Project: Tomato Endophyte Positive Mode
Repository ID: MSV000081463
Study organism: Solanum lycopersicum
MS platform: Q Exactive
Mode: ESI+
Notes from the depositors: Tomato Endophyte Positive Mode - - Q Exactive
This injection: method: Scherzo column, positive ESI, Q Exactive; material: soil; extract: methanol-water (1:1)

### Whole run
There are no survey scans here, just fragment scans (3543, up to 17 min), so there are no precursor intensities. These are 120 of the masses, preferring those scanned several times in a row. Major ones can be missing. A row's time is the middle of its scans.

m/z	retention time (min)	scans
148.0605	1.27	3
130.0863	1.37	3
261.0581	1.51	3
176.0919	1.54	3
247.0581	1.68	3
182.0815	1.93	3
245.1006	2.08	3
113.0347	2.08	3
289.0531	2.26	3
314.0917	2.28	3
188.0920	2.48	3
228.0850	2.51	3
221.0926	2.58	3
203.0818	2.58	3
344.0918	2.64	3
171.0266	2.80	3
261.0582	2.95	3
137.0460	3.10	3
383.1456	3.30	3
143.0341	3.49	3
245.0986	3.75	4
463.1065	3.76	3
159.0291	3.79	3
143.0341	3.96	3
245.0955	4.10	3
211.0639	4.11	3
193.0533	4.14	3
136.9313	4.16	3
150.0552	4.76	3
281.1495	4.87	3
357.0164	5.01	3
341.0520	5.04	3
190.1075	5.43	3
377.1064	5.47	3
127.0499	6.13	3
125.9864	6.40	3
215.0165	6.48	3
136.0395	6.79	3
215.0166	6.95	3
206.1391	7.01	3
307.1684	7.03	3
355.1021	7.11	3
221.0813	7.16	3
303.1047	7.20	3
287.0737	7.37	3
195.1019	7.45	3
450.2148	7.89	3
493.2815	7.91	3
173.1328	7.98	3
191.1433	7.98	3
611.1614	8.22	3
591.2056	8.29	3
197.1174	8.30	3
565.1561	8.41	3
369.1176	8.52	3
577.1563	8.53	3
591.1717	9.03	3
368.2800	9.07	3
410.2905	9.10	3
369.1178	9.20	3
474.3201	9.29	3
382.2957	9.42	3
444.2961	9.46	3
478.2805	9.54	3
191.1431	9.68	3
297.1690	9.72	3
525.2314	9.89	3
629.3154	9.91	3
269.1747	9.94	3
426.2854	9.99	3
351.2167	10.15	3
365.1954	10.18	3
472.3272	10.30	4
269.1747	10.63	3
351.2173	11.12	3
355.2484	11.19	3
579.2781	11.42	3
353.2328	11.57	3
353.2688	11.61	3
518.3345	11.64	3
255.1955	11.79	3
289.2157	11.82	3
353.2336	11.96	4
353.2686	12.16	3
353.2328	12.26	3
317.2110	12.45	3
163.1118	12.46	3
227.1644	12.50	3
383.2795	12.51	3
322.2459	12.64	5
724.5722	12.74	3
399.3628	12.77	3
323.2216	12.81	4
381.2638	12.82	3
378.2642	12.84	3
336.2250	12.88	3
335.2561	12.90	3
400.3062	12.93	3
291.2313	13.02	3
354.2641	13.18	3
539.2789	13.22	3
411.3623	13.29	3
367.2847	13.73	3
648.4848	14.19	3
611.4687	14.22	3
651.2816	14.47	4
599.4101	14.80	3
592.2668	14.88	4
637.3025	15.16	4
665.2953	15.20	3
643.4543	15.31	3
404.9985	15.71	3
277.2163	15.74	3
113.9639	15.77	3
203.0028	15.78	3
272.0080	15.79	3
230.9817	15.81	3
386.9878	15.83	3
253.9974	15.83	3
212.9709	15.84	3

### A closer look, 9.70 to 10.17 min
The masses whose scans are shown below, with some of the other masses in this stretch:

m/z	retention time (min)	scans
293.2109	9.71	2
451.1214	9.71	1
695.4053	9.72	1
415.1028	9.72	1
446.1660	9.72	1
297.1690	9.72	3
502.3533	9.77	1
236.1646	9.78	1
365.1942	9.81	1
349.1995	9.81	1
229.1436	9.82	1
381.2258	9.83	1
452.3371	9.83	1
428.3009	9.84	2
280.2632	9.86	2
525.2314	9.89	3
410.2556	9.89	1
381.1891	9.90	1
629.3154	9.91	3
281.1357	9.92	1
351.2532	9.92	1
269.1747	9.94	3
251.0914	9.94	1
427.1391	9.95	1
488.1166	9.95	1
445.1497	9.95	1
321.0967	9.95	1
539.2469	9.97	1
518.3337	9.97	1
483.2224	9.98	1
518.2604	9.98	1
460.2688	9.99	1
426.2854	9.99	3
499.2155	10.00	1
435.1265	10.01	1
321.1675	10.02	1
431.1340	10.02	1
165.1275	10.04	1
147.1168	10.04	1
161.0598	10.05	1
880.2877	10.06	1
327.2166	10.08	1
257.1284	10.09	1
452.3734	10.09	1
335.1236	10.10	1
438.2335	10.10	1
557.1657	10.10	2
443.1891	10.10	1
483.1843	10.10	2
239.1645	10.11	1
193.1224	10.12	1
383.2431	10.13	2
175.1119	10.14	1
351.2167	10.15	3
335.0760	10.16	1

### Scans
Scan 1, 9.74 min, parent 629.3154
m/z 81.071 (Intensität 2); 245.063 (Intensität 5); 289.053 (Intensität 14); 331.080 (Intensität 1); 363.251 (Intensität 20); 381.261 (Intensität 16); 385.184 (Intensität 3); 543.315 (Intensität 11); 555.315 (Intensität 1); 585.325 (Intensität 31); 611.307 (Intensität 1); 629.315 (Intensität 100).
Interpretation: Neutral losses: CO2 to 585.325, C3H2O3 to 543.315. Best ion formula, uncertain: C29H50NaO13+. This scan alone may not settle the call.

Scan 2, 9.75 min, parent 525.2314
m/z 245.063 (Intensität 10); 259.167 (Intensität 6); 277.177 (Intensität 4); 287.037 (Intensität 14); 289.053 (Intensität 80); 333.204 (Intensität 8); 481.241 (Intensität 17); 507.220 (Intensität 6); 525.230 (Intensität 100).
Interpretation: C24H38NaO11+; most likely C24H38O11 as [M+Na]+. No structure assigned.

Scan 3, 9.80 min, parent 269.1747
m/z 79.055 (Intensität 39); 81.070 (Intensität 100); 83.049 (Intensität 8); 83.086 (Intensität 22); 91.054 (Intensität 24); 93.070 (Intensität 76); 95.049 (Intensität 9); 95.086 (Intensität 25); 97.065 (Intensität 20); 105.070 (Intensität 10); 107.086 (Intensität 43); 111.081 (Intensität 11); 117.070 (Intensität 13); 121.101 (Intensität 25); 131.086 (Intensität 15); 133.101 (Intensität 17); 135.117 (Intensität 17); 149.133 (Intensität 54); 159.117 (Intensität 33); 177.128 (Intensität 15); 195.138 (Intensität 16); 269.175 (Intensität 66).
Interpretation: The ion is C15H25O4+.

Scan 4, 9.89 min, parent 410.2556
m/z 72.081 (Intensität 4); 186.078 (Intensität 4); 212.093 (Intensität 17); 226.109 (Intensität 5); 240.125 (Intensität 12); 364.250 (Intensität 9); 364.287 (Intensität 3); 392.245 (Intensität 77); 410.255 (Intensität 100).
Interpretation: Neutral losses: H2O to 392.245, CH2O2 to 364.250. Fragments: 392.245 C23H30N5O+, 212.093 C11H10N5+. Best ion formula, uncertain: C23H32N5O2+.

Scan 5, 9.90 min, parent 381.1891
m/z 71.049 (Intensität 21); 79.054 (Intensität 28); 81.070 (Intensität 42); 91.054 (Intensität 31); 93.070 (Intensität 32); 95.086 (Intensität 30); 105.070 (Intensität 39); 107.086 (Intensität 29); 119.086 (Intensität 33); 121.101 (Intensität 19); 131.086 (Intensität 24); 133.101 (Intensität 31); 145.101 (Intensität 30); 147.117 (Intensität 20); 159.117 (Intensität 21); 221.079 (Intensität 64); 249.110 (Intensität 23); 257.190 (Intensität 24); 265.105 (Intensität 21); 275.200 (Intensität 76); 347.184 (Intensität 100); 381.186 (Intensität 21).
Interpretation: Best ion formula, uncertain: C18H30NaO7+. This ion alone may not settle the call.

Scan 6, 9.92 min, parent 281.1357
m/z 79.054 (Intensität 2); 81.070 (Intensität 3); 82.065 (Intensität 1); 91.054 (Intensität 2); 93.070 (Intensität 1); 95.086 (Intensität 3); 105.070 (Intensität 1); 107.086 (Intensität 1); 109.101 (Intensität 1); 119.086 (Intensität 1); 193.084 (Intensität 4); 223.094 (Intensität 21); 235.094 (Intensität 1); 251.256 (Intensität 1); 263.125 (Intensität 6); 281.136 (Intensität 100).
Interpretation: Neutral losses: H2O to 263.125. Best ion formula, uncertain: C13H22NaO5+.

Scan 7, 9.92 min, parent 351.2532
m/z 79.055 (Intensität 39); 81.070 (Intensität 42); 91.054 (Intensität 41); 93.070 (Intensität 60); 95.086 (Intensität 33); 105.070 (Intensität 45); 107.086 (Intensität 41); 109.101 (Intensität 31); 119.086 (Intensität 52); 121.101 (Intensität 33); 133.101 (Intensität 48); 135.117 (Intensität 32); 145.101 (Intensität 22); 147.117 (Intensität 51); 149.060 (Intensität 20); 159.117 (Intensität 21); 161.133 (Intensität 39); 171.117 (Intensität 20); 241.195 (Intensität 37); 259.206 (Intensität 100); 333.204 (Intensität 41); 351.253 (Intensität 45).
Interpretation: C21H35O4+; most likely C21H34O4 as [M+H]+. No structure assigned.

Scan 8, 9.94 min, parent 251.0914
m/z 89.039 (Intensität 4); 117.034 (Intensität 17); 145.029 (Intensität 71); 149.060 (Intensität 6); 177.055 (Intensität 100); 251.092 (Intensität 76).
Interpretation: The ion is C13H15O5+. Class: Cinnamic acids and derivatives.
Candidates, with the chance of each:
COc1cc(C=CC(=O)OCC2CO2)ccc1O as [M+H]+ (0.17)
1-feruloyl-glycerol, COc1cc(C=CC(=O)OCC(O)CO)ccc1O as [M+H-H2O]+ (0.16)
other (0.67)

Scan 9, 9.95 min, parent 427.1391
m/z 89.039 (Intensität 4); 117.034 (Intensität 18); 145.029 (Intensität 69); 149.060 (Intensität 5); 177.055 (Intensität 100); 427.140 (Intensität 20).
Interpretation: Best ion formula, uncertain: C23H23O8+.

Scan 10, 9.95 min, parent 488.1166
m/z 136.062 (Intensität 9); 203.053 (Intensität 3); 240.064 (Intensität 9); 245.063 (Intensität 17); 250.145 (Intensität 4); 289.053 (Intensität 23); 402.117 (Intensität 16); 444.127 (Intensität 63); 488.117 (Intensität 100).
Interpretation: C21H23NNaO11+; most likely C21H23NO11 as [M+Na]+. No structure assigned.

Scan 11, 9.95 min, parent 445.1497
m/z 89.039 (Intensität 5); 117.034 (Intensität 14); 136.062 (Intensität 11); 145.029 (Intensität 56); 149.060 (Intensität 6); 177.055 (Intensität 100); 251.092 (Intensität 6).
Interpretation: [M+H]+ of C23H24O9; best candidate, uncertain: Diferuloyl glycerol, COc1cc(C=CC(=O)OCC(O)COC(=O)C=Cc2ccc(O)c(OC)c2)ccc1O. Class: Cinnamic acids and derivatives.
Candidates for C23H24O9 [M+H]+, with the chance of each:
Diferuloyl glycerol, COc1cc(C=CC(=O)OCC(O)COC(=O)C=Cc2ccc(O)c(OC)c2)ccc1O (0.59)
1,2-diferuloyl-glycerol, COc1cc(C=CC(=O)OCC(CO)OC(=O)C=Cc2ccc(O)c(OC)c2)ccc1O (0.26)
other (0.15)

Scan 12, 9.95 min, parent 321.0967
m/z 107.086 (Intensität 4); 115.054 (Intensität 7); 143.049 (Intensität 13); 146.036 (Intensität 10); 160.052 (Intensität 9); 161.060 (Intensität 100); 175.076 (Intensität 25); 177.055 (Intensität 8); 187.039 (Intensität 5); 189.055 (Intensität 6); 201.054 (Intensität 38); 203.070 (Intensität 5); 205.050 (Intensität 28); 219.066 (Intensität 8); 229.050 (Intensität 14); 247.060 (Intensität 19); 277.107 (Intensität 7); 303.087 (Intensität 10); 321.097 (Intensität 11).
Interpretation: The ion is C16H17O7+.

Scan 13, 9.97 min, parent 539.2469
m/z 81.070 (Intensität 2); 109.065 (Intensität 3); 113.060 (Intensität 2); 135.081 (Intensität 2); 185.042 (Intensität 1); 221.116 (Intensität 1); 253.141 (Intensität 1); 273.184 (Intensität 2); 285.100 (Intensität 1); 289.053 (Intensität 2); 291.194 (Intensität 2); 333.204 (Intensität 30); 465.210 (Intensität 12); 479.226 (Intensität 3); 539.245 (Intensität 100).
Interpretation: C25H40NaO11+; most likely C25H40O11 as [M+Na]+. No structure assigned.

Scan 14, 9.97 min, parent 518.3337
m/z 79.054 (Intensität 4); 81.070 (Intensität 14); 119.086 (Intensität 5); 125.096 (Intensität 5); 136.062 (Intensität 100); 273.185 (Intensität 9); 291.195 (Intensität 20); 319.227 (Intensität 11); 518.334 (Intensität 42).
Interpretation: By mass alone: 136.062 C5H6N5+, 119.086 C9H11+, 81.070 C6H9+. Ranked ion formulas (unconfirmed): C27H44N5O5+, score 0.12.

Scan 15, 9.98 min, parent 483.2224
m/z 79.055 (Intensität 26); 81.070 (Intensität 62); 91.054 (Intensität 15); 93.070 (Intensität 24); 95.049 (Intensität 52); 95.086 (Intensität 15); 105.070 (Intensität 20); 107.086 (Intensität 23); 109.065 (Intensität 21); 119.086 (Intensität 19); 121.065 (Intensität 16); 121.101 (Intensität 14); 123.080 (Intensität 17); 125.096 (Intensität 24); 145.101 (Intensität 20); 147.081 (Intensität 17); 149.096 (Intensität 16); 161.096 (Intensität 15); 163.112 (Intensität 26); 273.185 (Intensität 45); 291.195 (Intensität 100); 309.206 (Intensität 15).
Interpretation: Assigned ions: 291.195 C18H27O3+, 273.185 C18H25O2+, 95.049 C6H7O+, 81.070 C6H9+. The ion is C24H35O10+.

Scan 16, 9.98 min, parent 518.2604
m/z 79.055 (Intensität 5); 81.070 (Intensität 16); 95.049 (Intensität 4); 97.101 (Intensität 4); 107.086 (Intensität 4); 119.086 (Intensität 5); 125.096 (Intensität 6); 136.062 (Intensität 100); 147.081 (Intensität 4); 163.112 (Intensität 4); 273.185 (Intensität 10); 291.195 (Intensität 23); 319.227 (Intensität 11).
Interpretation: By mass alone: 136.062 C5H6N5+, 125.096 C8H13O+, 119.086 C9H11+, 81.070 C6H9+.

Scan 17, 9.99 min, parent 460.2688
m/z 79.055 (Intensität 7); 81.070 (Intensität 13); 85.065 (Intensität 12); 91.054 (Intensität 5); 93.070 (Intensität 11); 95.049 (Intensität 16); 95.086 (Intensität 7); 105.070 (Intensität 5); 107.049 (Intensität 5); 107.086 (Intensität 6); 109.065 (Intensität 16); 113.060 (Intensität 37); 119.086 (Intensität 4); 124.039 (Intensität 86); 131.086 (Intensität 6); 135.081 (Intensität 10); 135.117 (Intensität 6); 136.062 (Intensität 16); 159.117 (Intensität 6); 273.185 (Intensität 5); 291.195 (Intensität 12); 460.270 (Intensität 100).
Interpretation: Ranked ion formulas (unconfirmed): C26H38NO6+, score 0.71. If C26H38NO6+: fragment formulas: 124.039 C6H6NO2+, 113.060 C6H9O2+, 95.049 C6H7O+.

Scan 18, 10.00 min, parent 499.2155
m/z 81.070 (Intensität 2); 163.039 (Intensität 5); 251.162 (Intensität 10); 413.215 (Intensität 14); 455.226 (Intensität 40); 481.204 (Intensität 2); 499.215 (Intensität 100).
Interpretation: Neutral losses: CO2 to 455.226, C3H2O3 to 413.215. Peaks explained: 455.226 C21H36NaO9+, 251.162 C13H24NaO3+. C22H36NaO11+; most likely C22H36O11 as [M+Na]+. No structure assigned.

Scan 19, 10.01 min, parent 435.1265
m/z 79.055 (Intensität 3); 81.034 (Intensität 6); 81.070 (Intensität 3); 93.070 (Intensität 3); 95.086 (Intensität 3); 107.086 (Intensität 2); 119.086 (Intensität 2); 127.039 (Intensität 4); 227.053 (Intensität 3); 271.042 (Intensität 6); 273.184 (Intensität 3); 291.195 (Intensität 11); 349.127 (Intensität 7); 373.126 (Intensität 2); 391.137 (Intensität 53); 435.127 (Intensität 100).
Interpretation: Neutral losses: CO2 to 391.137, C3H2O3 to 349.127. [M+Na]+ of C19H24O10; a weak lead is C=CCc1ccc(OC2OC(COC(=O)CC(=O)O)C(O)C(O)C2O)c(OC)c1 or something close to it.
Candidates for C19H24O10 [M+Na]+, with the chance of each:
C=CCc1ccc(OC2OC(COC(=O)CC(=O)O)C(O)C(O)C2O)c(OC)c1 (0.30)
other (0.70)

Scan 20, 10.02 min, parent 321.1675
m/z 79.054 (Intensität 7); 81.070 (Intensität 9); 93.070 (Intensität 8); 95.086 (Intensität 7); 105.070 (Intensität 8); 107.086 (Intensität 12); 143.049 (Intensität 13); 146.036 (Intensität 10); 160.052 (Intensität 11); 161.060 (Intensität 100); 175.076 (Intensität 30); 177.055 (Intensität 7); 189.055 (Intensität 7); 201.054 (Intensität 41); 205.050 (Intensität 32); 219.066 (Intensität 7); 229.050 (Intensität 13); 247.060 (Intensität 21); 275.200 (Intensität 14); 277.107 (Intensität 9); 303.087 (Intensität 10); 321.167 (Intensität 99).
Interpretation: C16H26NaO5+; most likely C16H26O5 as [M+Na]+. No structure assigned. This scan alone may not settle the call.
Candidates for C16H26O5 [M+Na]+, with the chance of each:
CC1CCC2C(C)C(O)OC3OC4(C)CCC1C32COO4 (0.08)
Artemether, COC1OC2OC3(C)CCC4C(C)CCC(C1C)C24OO3 (0.05)
other (0.87)

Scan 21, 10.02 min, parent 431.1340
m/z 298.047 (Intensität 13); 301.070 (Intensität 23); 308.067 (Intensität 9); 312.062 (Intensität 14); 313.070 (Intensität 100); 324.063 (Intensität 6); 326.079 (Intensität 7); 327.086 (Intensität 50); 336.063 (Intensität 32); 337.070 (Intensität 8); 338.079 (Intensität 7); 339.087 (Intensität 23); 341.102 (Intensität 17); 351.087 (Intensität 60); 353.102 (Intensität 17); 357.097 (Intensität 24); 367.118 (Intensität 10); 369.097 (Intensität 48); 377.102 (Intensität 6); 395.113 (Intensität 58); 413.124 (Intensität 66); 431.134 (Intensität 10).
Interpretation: Neutral losses: H2O to 413.124, 2 H2O to 395.113. C22H23O9+; most likely C22H22O9 as [M+H]+. No structure assigned. Class: Flavonoids.
Candidates for C22H22O9 [M+H]+, with the chance of each:
Alternanthin, COc1cc(-c2cc(=O)c3c(O)c(C4CC(O)C(O)C(C)O4)c(O)cc3o2)ccc1O (0.16)
Torosaflavone B, COc1ccc(-c2cc(=O)c3c(O)c(C4CC(O)C(O)C(C)O4)c(O)cc3o2)cc1O (0.06)
other (0.78)

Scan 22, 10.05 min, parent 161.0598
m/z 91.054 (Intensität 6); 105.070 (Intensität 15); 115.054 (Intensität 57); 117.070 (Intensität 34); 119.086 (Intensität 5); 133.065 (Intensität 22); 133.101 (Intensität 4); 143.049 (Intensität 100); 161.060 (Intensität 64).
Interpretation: The ion is C10H9O2+.

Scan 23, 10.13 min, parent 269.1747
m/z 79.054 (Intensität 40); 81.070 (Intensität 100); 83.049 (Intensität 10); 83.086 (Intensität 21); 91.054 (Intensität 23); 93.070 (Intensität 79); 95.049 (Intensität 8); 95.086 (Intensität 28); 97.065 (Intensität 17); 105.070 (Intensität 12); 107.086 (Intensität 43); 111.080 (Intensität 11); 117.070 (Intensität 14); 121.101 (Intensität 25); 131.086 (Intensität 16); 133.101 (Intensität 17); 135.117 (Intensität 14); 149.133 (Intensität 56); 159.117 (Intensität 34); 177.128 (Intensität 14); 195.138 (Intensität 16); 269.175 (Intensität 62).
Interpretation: The ion is C15H25O4+.

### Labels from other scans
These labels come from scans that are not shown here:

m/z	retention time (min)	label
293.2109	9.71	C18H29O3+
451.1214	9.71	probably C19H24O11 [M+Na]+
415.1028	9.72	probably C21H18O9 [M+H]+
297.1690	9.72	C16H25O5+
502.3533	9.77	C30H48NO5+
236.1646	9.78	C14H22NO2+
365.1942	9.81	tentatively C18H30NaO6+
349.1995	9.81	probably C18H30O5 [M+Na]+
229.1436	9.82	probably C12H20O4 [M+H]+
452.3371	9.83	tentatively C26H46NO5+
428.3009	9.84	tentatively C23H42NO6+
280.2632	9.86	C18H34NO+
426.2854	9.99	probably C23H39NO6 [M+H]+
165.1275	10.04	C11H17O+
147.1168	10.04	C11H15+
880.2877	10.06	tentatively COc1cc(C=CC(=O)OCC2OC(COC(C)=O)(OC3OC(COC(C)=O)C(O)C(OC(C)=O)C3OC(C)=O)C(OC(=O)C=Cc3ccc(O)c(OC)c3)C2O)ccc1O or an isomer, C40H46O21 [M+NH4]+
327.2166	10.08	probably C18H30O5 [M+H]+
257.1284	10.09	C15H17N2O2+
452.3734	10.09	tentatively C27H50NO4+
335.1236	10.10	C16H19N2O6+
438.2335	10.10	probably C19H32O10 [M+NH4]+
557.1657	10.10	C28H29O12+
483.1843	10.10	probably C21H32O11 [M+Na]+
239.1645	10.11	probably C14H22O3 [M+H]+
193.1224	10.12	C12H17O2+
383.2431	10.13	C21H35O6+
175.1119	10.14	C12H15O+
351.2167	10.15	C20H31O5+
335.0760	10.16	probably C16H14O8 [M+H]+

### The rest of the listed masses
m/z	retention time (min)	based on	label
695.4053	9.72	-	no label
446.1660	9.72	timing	probably [M+NH4]+ of the molecule that gives 451.1214 (C19H24O11)
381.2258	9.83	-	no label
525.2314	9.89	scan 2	probably C24H38O11 [M+Na]+
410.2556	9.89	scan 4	tentatively C23H32N5O2+
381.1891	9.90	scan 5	tentatively C18H30NaO7+
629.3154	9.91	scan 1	tentatively C29H50NaO13+
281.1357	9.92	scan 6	tentatively C13H22NaO5+
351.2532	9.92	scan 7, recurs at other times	probably C21H34O4 [M+H]+ (perhaps background, or a peak's tail)
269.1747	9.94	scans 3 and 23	C15H25O4+
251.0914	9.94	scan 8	C13H15O5+
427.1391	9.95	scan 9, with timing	probably [M+H-H2O]+ of the molecule that gives 445.1497 (tentatively Diferuloyl glycerol)
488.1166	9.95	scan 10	probably C21H23NO11 [M+Na]+
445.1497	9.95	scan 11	tentatively Diferuloyl glycerol, C23H24O9 [M+H]+
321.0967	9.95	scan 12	C16H17O7+
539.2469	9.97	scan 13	probably C25H40O11 [M+Na]+
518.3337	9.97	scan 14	no label
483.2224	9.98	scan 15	C24H35O10+
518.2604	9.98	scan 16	no label
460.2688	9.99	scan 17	no label
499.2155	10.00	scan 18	probably C22H36O11 [M+Na]+
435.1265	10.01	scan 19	tentatively C=CCc1ccc(OC2OC(COC(=O)CC(=O)O)C(O)C(O)C2O)c(OC)c1 or an isomer, C19H24O10 [M+Na]+
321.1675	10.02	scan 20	probably C16H26O5 [M+Na]+
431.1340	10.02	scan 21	probably C22H22O9 [M+H]+
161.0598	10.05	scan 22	C10H9O2+
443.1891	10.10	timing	probably [M+Na]+ of the molecule that gives 438.2335 (C19H32O10)

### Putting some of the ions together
- At 9.71 min, 2 masses probably come from one molecule, C19H24O11: 451.1214 [M+Na]+ and 446.1660 [M+NH4]+.
- At 9.95 min, 2 masses probably come from one molecule, tentatively Diferuloyl glycerol (C23H24O9): 445.1497 [M+H]+ and 427.1391 [M+H-H2O]+.
- At 10.10 min, 2 masses probably come from one molecule, C19H32O10: 438.2335 [M+NH4]+ and 443.1891 [M+Na]+.